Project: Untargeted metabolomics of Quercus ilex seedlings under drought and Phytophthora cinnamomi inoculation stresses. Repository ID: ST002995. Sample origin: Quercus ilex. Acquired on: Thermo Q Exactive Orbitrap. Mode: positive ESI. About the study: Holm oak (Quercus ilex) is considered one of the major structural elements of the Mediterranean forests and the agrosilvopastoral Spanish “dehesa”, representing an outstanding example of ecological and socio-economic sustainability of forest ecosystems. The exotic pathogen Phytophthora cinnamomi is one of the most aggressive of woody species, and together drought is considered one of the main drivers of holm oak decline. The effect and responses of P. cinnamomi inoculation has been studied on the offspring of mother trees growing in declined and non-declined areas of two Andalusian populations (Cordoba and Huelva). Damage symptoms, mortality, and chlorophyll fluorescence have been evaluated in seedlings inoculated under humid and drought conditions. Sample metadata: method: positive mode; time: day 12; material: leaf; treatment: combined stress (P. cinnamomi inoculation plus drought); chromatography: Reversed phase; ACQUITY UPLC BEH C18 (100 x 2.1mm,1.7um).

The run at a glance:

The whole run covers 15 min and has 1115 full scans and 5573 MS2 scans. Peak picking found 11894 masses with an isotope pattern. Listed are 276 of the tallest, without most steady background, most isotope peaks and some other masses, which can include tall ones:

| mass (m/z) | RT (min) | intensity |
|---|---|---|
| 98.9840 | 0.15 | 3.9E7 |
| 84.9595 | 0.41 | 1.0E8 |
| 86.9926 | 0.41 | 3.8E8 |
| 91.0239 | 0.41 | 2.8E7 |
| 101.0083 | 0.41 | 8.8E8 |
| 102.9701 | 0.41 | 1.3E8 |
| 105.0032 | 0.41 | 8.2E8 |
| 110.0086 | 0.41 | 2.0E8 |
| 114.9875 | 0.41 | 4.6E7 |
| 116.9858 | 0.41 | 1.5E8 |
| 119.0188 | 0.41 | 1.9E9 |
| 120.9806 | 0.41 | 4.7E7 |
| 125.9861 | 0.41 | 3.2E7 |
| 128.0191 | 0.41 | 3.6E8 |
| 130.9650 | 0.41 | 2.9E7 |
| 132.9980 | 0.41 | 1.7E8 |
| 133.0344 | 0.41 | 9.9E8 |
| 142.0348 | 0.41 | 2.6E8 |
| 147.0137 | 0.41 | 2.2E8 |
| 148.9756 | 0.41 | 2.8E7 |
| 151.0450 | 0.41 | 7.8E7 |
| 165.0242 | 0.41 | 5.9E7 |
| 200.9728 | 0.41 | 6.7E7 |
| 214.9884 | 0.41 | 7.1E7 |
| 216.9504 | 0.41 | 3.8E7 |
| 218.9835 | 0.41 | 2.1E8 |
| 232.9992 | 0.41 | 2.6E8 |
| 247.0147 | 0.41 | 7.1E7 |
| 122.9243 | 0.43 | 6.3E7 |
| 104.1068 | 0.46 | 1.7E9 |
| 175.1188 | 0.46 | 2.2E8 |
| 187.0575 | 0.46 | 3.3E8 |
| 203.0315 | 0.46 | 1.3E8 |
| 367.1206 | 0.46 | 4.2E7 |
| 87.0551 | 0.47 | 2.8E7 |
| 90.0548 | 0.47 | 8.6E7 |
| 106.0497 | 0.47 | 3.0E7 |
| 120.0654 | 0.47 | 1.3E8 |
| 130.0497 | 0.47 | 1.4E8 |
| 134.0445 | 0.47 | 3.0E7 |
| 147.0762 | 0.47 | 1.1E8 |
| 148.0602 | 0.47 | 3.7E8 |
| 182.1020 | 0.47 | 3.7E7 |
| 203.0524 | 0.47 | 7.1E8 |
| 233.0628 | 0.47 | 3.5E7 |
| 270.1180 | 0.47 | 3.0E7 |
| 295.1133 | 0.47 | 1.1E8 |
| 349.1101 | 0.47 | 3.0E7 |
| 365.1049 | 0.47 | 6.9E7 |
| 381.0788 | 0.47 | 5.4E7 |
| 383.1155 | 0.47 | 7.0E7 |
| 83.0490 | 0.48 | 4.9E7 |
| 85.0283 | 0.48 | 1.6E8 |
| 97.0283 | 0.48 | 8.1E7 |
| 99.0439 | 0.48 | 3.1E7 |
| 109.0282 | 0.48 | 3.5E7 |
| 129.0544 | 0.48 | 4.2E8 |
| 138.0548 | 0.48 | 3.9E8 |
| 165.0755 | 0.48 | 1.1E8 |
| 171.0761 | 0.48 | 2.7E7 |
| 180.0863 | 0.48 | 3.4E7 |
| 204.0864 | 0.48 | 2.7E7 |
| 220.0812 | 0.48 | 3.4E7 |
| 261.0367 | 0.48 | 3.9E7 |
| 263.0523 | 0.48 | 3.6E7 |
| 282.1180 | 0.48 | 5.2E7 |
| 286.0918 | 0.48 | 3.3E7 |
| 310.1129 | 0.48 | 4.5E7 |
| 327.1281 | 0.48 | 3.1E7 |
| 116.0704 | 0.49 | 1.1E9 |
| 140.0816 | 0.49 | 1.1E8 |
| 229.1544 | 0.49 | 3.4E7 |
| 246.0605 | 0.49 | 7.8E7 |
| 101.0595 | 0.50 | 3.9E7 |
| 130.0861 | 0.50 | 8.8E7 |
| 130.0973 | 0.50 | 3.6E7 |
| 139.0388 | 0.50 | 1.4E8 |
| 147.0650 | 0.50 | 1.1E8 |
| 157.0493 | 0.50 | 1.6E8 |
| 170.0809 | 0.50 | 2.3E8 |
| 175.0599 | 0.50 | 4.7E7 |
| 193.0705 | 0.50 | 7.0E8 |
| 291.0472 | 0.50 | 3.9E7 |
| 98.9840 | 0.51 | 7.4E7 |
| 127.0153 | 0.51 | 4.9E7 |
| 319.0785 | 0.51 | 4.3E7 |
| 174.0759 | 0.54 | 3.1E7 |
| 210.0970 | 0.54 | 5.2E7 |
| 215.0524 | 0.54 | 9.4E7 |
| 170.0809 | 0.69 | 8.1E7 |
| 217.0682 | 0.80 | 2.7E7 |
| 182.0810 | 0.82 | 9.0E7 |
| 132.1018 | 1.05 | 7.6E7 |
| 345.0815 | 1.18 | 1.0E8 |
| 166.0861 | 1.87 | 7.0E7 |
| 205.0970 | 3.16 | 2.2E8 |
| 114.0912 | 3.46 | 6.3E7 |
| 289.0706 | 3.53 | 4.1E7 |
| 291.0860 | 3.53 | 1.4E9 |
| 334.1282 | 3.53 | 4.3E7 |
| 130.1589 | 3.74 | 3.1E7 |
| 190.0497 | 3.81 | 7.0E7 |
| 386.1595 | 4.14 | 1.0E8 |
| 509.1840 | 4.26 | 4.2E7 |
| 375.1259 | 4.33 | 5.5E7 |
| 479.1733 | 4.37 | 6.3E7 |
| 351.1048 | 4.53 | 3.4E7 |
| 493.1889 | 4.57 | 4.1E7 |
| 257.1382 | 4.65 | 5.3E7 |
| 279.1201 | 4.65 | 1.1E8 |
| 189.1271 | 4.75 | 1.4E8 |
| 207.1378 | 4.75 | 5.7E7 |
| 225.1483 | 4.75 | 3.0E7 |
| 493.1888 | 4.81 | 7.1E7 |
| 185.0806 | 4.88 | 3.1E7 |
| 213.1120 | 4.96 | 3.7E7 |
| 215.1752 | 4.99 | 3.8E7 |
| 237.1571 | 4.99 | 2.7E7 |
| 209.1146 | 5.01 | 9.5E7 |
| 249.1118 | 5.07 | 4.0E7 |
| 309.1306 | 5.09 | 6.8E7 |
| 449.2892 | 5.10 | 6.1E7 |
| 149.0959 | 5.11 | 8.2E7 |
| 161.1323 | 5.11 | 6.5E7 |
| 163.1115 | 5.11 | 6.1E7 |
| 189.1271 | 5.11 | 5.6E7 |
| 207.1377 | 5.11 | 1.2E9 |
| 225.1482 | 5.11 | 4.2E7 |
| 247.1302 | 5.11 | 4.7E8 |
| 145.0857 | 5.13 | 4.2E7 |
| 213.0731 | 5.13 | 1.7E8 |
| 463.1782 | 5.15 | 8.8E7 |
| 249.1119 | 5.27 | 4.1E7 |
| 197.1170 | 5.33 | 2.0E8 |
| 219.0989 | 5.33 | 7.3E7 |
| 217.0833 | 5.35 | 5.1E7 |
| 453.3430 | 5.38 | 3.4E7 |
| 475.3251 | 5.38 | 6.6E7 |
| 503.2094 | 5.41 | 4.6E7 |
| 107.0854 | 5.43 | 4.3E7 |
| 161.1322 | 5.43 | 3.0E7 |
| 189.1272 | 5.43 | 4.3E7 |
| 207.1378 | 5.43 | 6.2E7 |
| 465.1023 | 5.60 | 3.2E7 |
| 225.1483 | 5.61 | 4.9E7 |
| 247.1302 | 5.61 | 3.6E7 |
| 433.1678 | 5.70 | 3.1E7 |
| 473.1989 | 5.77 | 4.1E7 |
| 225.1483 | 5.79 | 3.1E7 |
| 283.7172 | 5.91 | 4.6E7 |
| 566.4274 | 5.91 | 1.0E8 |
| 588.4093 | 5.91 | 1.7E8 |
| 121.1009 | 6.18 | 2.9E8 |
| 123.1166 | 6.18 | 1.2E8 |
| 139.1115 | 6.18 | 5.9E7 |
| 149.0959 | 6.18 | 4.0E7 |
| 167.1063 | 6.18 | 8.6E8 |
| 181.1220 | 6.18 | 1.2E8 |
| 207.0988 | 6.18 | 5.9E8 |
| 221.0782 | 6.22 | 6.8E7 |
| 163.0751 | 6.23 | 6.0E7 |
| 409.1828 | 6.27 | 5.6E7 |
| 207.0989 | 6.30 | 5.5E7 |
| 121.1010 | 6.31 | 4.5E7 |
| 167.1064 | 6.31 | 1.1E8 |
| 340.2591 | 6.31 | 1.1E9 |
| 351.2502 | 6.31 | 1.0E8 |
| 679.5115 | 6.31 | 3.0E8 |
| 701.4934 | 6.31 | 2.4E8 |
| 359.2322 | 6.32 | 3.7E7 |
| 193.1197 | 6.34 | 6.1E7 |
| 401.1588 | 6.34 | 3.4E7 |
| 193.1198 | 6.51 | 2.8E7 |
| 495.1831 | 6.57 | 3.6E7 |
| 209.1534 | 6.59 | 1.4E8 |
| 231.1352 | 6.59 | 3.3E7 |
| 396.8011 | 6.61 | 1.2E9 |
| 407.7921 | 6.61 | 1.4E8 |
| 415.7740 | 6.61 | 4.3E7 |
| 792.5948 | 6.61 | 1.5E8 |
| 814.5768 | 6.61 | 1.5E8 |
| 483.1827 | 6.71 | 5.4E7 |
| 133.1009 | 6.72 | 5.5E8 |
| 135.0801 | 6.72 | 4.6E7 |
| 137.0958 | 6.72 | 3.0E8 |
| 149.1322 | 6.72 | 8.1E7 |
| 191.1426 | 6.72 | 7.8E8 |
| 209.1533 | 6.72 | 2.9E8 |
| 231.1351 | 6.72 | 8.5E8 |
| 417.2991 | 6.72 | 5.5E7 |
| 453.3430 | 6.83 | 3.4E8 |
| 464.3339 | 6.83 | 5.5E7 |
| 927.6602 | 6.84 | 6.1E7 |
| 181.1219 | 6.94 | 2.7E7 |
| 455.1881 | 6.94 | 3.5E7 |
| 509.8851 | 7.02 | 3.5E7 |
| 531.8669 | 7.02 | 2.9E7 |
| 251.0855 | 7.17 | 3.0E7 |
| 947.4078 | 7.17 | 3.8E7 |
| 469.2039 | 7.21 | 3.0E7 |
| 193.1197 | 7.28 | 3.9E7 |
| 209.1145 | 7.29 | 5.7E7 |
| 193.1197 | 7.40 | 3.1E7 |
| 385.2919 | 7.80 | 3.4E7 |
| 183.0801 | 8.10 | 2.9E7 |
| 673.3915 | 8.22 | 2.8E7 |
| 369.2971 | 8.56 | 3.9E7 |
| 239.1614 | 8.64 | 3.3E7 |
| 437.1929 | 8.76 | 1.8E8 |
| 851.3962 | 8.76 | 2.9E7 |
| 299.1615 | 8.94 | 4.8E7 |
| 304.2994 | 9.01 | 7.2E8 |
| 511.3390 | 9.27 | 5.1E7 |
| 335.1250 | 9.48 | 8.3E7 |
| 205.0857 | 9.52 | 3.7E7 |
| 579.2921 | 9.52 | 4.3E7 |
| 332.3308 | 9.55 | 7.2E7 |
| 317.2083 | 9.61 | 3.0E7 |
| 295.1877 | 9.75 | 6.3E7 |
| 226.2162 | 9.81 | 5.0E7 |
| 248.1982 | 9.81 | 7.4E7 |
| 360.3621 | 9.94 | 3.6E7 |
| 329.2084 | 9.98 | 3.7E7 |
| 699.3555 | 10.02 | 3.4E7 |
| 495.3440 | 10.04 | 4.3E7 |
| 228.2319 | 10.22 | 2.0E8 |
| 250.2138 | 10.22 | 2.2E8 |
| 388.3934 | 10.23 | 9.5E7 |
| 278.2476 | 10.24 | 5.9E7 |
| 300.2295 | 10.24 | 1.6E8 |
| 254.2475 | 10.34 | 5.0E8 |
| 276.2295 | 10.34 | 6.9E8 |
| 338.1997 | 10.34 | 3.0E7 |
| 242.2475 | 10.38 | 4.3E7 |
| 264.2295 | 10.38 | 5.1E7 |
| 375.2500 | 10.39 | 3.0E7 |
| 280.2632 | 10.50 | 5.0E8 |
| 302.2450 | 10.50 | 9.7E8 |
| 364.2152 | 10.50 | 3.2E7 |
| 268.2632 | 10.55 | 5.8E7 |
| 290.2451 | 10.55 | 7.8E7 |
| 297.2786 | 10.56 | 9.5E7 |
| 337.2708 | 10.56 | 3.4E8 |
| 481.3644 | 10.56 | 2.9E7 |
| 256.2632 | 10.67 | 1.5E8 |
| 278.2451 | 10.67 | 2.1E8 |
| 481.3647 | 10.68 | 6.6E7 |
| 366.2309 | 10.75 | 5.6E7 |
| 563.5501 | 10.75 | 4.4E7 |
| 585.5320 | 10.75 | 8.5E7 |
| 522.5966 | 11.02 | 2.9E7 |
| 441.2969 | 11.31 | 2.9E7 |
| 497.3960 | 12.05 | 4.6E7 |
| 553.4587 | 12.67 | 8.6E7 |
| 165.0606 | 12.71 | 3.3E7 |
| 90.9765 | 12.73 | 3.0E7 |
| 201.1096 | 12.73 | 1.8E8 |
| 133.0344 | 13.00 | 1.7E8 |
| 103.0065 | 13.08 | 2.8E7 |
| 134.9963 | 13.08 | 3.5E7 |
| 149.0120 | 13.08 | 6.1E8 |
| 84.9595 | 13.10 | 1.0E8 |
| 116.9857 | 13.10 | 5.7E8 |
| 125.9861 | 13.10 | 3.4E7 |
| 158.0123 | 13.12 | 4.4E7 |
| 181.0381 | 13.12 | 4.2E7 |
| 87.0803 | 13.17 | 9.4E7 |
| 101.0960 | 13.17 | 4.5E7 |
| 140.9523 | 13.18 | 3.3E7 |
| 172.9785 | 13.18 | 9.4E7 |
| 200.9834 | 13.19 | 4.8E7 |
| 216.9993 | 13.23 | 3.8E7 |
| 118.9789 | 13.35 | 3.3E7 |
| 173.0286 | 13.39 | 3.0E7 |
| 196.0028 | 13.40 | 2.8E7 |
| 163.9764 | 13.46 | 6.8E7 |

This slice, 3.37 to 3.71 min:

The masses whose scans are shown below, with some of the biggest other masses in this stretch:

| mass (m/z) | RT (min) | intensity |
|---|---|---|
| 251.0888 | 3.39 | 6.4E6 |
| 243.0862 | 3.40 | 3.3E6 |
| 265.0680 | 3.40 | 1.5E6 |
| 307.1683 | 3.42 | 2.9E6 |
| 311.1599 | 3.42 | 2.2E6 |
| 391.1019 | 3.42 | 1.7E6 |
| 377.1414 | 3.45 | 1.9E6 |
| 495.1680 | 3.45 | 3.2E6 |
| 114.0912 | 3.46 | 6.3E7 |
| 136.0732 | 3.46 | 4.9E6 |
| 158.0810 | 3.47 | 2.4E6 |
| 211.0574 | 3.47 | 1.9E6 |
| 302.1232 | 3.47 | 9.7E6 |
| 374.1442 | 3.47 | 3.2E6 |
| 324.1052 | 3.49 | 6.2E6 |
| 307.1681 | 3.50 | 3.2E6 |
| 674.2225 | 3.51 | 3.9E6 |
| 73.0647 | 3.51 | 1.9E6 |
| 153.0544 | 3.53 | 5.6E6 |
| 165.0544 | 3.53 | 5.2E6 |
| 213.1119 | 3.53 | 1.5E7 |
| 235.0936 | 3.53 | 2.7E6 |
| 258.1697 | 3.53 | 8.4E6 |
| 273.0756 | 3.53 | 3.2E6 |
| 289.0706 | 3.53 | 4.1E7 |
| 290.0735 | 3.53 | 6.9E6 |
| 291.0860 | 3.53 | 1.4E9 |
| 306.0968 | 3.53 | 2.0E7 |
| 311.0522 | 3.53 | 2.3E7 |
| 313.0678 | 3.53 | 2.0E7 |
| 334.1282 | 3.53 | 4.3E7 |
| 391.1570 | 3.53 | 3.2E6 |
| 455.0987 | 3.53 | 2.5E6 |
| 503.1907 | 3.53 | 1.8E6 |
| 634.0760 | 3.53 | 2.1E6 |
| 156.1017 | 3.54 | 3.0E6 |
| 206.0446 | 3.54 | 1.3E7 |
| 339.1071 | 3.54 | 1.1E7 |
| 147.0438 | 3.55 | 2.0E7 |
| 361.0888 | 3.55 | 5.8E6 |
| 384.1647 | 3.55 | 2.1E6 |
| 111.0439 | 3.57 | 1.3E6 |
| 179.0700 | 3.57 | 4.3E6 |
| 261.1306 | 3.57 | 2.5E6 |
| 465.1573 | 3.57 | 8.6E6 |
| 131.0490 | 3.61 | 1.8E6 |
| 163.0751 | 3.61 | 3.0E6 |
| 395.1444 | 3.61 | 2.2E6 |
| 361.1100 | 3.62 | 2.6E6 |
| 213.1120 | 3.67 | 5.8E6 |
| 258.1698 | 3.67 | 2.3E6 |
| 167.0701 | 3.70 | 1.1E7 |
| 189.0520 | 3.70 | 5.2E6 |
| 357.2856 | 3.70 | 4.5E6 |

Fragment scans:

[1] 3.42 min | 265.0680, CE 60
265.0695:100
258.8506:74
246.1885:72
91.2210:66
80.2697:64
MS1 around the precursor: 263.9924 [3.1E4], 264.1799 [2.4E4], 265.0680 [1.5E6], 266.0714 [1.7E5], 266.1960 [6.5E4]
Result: Ion formula C11H14NaO6+; adduct and structure open. This ion alone may not settle the call. Much of the strong signal is not assigned to this ion.

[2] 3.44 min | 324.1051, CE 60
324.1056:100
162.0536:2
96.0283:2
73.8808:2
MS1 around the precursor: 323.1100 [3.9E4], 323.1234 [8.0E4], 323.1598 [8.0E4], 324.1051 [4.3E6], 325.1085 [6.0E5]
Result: Mass differences fit C6H10O5 to 162.0536. Ion formula C13H19NNaO7+; adduct and structure open. This ion alone may not settle the call.

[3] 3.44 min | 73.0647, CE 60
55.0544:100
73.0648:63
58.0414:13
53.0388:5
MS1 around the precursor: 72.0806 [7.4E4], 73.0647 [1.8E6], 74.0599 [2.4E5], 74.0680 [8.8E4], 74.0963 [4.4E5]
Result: Mass differences fit H2O to 55.0544. Ion C4H9O+, likely [M+H]+ of C4H8O; structure open.
Candidates for C4H8O [M+H]+, with the chance of each: Butanone, CCC(C)=O, p=0.30; 2-methylpropanal, CC(C)C=O, p=0.11; other, p=0.59

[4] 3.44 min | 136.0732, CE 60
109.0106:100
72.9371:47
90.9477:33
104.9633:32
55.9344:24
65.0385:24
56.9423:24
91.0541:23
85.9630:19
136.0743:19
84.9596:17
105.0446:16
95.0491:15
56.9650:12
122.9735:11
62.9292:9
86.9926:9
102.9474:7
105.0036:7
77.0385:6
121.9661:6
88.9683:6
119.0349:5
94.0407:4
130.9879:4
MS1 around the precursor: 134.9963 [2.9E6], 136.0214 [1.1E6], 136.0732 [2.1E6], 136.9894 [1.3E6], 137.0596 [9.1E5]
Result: Ion formula C6H11NNaO+; adduct and structure open. This ion alone may not settle the call.

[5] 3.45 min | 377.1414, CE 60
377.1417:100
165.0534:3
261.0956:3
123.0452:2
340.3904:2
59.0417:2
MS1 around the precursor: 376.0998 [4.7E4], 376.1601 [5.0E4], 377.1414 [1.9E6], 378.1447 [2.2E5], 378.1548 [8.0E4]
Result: Ion formula C14H26NaO10+; adduct and structure open. This scan alone may not settle the call.

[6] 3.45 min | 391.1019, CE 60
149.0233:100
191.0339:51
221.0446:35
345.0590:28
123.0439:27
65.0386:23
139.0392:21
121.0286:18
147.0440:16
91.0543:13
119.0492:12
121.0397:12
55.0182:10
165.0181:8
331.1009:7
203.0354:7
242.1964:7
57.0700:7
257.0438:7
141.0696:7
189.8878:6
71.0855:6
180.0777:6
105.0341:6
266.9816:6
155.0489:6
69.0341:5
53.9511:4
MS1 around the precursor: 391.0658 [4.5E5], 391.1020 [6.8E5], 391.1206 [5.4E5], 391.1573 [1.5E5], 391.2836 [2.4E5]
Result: Ion formula probably C19H19O9+. The spectrum may be mixed.

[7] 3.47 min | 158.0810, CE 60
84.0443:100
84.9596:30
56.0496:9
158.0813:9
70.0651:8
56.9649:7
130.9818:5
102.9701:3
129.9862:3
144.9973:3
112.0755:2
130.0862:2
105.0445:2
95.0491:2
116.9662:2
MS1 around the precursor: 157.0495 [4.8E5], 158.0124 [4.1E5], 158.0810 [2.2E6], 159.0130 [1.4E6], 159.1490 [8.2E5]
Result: Ion C7H12NO3+, likely [M+H]+ of C7H11NO3; structure open.

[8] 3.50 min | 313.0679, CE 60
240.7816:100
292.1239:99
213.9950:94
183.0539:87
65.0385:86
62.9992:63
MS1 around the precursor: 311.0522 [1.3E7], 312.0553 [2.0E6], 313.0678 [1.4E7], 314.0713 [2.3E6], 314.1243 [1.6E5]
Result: Ion formula C15H14NaO6+; adduct and structure open. This ion alone may not settle the call. Much of the strong signal is not assigned to this ion.

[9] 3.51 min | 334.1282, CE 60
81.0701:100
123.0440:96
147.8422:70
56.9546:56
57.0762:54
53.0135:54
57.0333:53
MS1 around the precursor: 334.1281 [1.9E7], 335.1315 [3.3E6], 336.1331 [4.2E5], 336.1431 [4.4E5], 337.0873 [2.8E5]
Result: Ion formula probably C17H20NO6+. This scan alone may not settle the call.

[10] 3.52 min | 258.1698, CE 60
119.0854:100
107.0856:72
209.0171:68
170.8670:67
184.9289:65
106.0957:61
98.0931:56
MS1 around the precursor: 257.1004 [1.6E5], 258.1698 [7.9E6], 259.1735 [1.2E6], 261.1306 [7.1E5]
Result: Ion formula probably C13H24NO4+. Much of the strong signal is not assigned to this ion.

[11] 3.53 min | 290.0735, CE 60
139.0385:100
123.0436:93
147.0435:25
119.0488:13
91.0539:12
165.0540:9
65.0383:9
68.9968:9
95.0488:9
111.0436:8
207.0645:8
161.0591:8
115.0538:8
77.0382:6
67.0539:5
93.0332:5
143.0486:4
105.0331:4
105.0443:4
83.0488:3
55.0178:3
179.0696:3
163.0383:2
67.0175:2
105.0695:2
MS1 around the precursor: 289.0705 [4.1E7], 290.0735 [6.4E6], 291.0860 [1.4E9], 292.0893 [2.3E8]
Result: Ion C15H13O6+, likely [M+H]+ of C15H12O6; structure open. The selected precursor is its M+1 isotope peak.

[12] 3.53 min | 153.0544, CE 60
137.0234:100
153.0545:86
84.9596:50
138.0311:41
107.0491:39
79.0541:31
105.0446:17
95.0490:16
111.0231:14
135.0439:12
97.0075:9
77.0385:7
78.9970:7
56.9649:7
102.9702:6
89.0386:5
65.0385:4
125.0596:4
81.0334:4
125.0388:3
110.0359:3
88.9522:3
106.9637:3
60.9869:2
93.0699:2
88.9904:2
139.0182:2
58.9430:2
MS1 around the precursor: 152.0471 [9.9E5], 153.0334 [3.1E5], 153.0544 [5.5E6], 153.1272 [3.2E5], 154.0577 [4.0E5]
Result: Mass differences fit H2O to 135.0439, CH2O2 to 107.0491, C2H2O3 to 79.0541. Ion C8H9O3+, likely [M+H]+ of C8H8O3; structure open.
Candidates for C8H8O3 [M+H]+, with the chance of each: 2',4'-dihydroxyacetophenone, CC(=O)c1ccc(O)cc1O, p=0.11; 2',3'-Dihydroxyacetophenone, CC(=O)c1cccc(O)c1O, p=0.11; 2,6-dihydroxyacetophenone, CC(=O)c1c(O)cccc1O, p=0.06; other, p=0.72

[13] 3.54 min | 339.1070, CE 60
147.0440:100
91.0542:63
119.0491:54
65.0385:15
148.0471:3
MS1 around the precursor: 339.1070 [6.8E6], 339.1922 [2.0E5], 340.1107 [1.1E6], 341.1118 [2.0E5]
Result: Tentatively 4-P-Coumaroylquinic acid, O=C(C=Cc1ccc(O)cc1)OC1C(O)CC(O)(C(=O)O)CC1O or a related isomer (C16H18O8, [M+H]+).

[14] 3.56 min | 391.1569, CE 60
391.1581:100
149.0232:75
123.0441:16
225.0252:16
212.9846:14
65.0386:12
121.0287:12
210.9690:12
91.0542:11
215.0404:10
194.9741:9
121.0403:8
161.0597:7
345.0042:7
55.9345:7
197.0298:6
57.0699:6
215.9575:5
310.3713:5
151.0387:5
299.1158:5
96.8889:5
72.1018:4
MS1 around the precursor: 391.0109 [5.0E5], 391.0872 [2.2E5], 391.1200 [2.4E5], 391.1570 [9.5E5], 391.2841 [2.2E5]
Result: Small ions: 123.0441 C7H7O2+, 91.0542 C7H7+, 65.0386 C5H5+, 57.0699 C4H9+. The spectrum may be mixed.

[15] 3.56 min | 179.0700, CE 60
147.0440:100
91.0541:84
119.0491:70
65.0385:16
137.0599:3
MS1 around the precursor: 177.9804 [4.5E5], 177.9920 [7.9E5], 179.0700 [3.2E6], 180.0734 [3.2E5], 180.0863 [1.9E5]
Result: Mass differences fit CH4O to 147.0440, C2H4O2 to 119.0491. Tentatively Methyl 4-hydroxycinnamate, COC(=O)C=Cc1ccc(O)cc1 or a related isomer (C10H10O3, [M+H]+).
Candidates for C10H10O3 [M+H]+, with the chance of each: Methyl 4-hydroxycinnamate, COC(=O)C=Cc1ccc(O)cc1, p=0.34; other, p=0.66

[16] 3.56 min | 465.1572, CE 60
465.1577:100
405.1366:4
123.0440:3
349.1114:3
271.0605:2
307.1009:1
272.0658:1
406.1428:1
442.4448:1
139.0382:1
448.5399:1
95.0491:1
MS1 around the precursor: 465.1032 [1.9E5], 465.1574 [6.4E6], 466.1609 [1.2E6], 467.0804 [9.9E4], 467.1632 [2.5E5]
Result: Mass differences fit C2H4O2 to 405.1366. Ion formula C17H30NaO13+; adduct and structure open.

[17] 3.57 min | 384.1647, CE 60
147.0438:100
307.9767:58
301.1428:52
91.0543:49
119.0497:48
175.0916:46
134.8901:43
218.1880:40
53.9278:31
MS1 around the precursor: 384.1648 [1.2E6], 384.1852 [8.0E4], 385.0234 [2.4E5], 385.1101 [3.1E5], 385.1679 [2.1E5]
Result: Ion formula probably C18H26NO8+. This scan alone may not settle the call.

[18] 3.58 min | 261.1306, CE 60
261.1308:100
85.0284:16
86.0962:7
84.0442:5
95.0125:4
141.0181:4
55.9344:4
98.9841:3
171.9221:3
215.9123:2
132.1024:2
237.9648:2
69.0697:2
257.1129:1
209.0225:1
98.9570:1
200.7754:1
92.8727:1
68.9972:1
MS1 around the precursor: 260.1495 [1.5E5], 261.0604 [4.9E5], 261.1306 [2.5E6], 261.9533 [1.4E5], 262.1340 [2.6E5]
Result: Small ions: 86.0962 C5H12N+, 84.0442 C4H6NO+, 69.0697 C5H9+.

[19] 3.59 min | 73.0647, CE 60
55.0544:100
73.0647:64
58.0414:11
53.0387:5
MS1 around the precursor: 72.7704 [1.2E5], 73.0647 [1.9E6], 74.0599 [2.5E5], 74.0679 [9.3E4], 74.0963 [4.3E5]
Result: Mass differences fit H2O to 55.0544. Ion C4H9O+, likely [M+H]+ of C4H8O; structure open.
Candidates for C4H8O [M+H]+, with the chance of each: Butanone, CCC(C)=O, p=0.30; 2-methylpropanal, CC(C)C=O, p=0.11; other, p=0.59

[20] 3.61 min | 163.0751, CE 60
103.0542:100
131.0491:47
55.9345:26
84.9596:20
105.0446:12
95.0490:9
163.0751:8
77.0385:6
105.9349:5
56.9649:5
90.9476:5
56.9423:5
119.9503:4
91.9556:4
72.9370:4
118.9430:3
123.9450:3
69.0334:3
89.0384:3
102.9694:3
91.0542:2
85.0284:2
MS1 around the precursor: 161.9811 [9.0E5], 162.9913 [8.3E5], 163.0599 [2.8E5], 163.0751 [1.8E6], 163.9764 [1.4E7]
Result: Mass differences fit CH4O to 131.0491, C2H4O2 to 103.0542. Ion C10H11O2+, likely [M+H]+ of C10H10O2; structure open. The spectrum may be mixed.
Candidates for C10H10O2 [M+H]+, with the chance of each: Methylcinnamate, COC(=O)C=Cc1ccccc1, p=0.26; 2-Methoxy-4-allylidene-2,5-cyclohexadiene-1-one, C=CC=C1C=CC(=O)C(OC)=C1, p=0.04; other, p=0.70

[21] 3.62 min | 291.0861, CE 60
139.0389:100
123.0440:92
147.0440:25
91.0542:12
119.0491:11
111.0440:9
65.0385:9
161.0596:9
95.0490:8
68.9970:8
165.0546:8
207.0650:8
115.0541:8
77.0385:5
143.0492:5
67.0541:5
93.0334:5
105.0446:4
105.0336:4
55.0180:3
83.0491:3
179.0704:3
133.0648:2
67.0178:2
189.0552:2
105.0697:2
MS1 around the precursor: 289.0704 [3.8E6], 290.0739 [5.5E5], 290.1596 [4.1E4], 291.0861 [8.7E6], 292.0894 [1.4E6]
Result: [M+H]+, C15H14O6, Oc1cc(O)c2c(c1)OC(c1ccc(O)c(O)c1)C(O)C2, epicatechin [level 2] The spectrum does not separate it from 3`,4,4`,5,7-Pentahydroxyflavan (Oc1cc(O)c2c(c1)OC(c1ccc(O)c(O)c1)CC2O).

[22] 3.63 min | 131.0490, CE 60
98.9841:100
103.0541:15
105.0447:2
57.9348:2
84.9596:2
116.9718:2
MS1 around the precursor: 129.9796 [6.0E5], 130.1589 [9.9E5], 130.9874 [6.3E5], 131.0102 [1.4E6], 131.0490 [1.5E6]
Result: Ion formula probably C9H7O+. Much of the strong signal is not assigned to this ion. The spectrum may be mixed.

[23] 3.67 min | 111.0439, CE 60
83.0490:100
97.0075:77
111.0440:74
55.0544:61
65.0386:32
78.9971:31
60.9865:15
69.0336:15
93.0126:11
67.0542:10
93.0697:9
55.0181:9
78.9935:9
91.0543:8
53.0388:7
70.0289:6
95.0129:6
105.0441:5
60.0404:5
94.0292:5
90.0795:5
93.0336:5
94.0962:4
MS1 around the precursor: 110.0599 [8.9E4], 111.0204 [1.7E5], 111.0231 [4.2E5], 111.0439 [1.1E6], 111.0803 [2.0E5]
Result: Ion formula C6H7O2+; adduct and structure open. Possibly formed in the source.

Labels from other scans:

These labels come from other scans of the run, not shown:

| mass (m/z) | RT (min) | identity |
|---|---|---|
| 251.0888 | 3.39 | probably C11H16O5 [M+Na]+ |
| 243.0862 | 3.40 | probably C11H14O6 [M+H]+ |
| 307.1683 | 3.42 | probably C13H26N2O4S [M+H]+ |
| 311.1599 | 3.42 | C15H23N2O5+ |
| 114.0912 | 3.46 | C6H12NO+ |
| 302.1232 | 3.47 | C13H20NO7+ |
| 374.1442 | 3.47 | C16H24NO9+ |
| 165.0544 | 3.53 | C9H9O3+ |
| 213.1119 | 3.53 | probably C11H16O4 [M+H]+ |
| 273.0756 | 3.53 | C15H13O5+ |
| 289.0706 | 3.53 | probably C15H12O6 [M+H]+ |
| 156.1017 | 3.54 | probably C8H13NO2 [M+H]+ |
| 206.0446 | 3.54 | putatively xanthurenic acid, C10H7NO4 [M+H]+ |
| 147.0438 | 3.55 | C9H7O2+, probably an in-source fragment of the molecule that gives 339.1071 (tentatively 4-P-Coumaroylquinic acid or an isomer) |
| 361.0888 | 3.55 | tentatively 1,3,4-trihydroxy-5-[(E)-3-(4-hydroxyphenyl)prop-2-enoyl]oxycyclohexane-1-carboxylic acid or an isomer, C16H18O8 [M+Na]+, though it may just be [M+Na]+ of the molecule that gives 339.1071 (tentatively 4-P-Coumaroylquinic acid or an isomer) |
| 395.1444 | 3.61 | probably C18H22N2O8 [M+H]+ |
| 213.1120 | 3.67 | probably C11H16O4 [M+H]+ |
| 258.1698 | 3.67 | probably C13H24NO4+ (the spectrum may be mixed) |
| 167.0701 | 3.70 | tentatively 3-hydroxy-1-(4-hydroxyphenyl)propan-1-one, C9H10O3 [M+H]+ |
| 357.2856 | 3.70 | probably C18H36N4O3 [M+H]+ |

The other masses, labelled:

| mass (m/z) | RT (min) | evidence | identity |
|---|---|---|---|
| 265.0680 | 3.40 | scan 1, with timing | probably [M+Na]+ of the molecule that gives 243.0862 (C11H14O6) |
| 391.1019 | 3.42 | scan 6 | tentatively C19H19O9+ (the spectrum may be mixed) |
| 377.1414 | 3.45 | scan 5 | probably C14H26NaO10+ |
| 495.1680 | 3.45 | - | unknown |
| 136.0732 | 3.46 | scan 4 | probably C6H11NNaO+ |
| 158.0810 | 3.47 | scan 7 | probably C7H11NO3 [M+H]+ |
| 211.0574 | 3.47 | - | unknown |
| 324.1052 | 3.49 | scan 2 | probably C13H19NNaO7+ |
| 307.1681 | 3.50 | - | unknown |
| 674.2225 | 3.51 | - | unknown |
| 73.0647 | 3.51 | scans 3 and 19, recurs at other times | probably C4H8O [M+H]+ (perhaps background, or a peak's tail) |
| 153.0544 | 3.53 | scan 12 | probably C8H8O3 [M+H]+ |
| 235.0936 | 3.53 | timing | probably [M+Na]+ of the molecule that gives 213.1119 (C11H16O4) |
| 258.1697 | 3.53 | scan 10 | tentatively C13H24NO4+ (the spectrum may be mixed) |
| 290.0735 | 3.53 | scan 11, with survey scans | probably an isotope peak of 289.0706 |
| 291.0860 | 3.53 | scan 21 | putatively epicatechin or an isomer, C15H14O6 [M+H]+ |
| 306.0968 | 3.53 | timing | probably [M+NH4]+ of the molecule that gives 289.0706 (C15H12O6) |
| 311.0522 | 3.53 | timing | probably [M+Na]+ of the molecule that gives 289.0706 (C15H12O6) |
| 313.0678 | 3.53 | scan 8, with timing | probably [M+Na]+ of the molecule that gives 291.0860 (putatively epicatechin or an isomer) |
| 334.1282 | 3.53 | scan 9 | tentatively C17H20NO6+ |
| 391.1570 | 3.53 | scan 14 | unknown |
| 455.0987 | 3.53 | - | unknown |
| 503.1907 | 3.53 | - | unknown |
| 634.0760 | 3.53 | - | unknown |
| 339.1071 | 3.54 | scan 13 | tentatively 4-P-Coumaroylquinic acid or an isomer, C16H18O8 [M+H]+ |
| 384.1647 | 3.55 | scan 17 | tentatively C18H26NO8+ |
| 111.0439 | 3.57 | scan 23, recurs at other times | C6H7O2+ (perhaps background, or a peak's tail) |
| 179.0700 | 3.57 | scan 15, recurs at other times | tentatively Methyl 4-hydroxycinnamate or an isomer, C10H10O3 [M+H]+ (perhaps background, or a peak's tail) |
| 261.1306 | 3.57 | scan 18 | unknown |
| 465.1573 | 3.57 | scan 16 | probably C17H30NaO13+ |
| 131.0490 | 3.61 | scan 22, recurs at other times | tentatively C9H7O+ (the spectrum may be mixed) (perhaps background, or a peak's tail) |
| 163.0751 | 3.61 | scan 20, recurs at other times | probably C10H10O2 [M+H]+ (the spectrum may be mixed) (perhaps background, or a peak's tail) |
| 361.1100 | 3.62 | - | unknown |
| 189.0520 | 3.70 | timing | probably [M+Na]+ of the molecule that gives 167.0701 (tentatively 3-hydroxy-1-(4-hydroxyphenyl)propan-1-one) |

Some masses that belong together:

- At 3.40 min, 2 masses probably come from one molecule, C11H14O6: 243.0862 [M+H]+ and 265.0680 [M+Na]+.
- At 3.53 min, 2 masses probably come from one molecule, putatively epicatechin or an isomer (C15H14O6): 291.0860 [M+H]+ and 313.0678 [M+Na]+.
- At 3.53 min, 3 masses probably come from one molecule, C15H12O6: 289.0706 [M+H]+, 311.0522 [M+Na]+ and 306.0968 [M+NH4]+.
- At 3.53 min, 2 masses probably come from one molecule, C11H16O4: 213.1119 [M+H]+ and 235.0936 [M+Na]+.
- At 3.54 min, 2 masses probably come from one molecule, tentatively 4-P-Coumaroylquinic acid or an isomer (C16H18O8): 339.1071 [M+H]+ and 147.0438 fragment.
- At 3.70 min, 2 masses probably come from one molecule, tentatively 3-hydroxy-1-(4-hydroxyphenyl)propan-1-one (C9H10O3): 167.0701 [M+H]+ and 189.0520 [M+Na]+.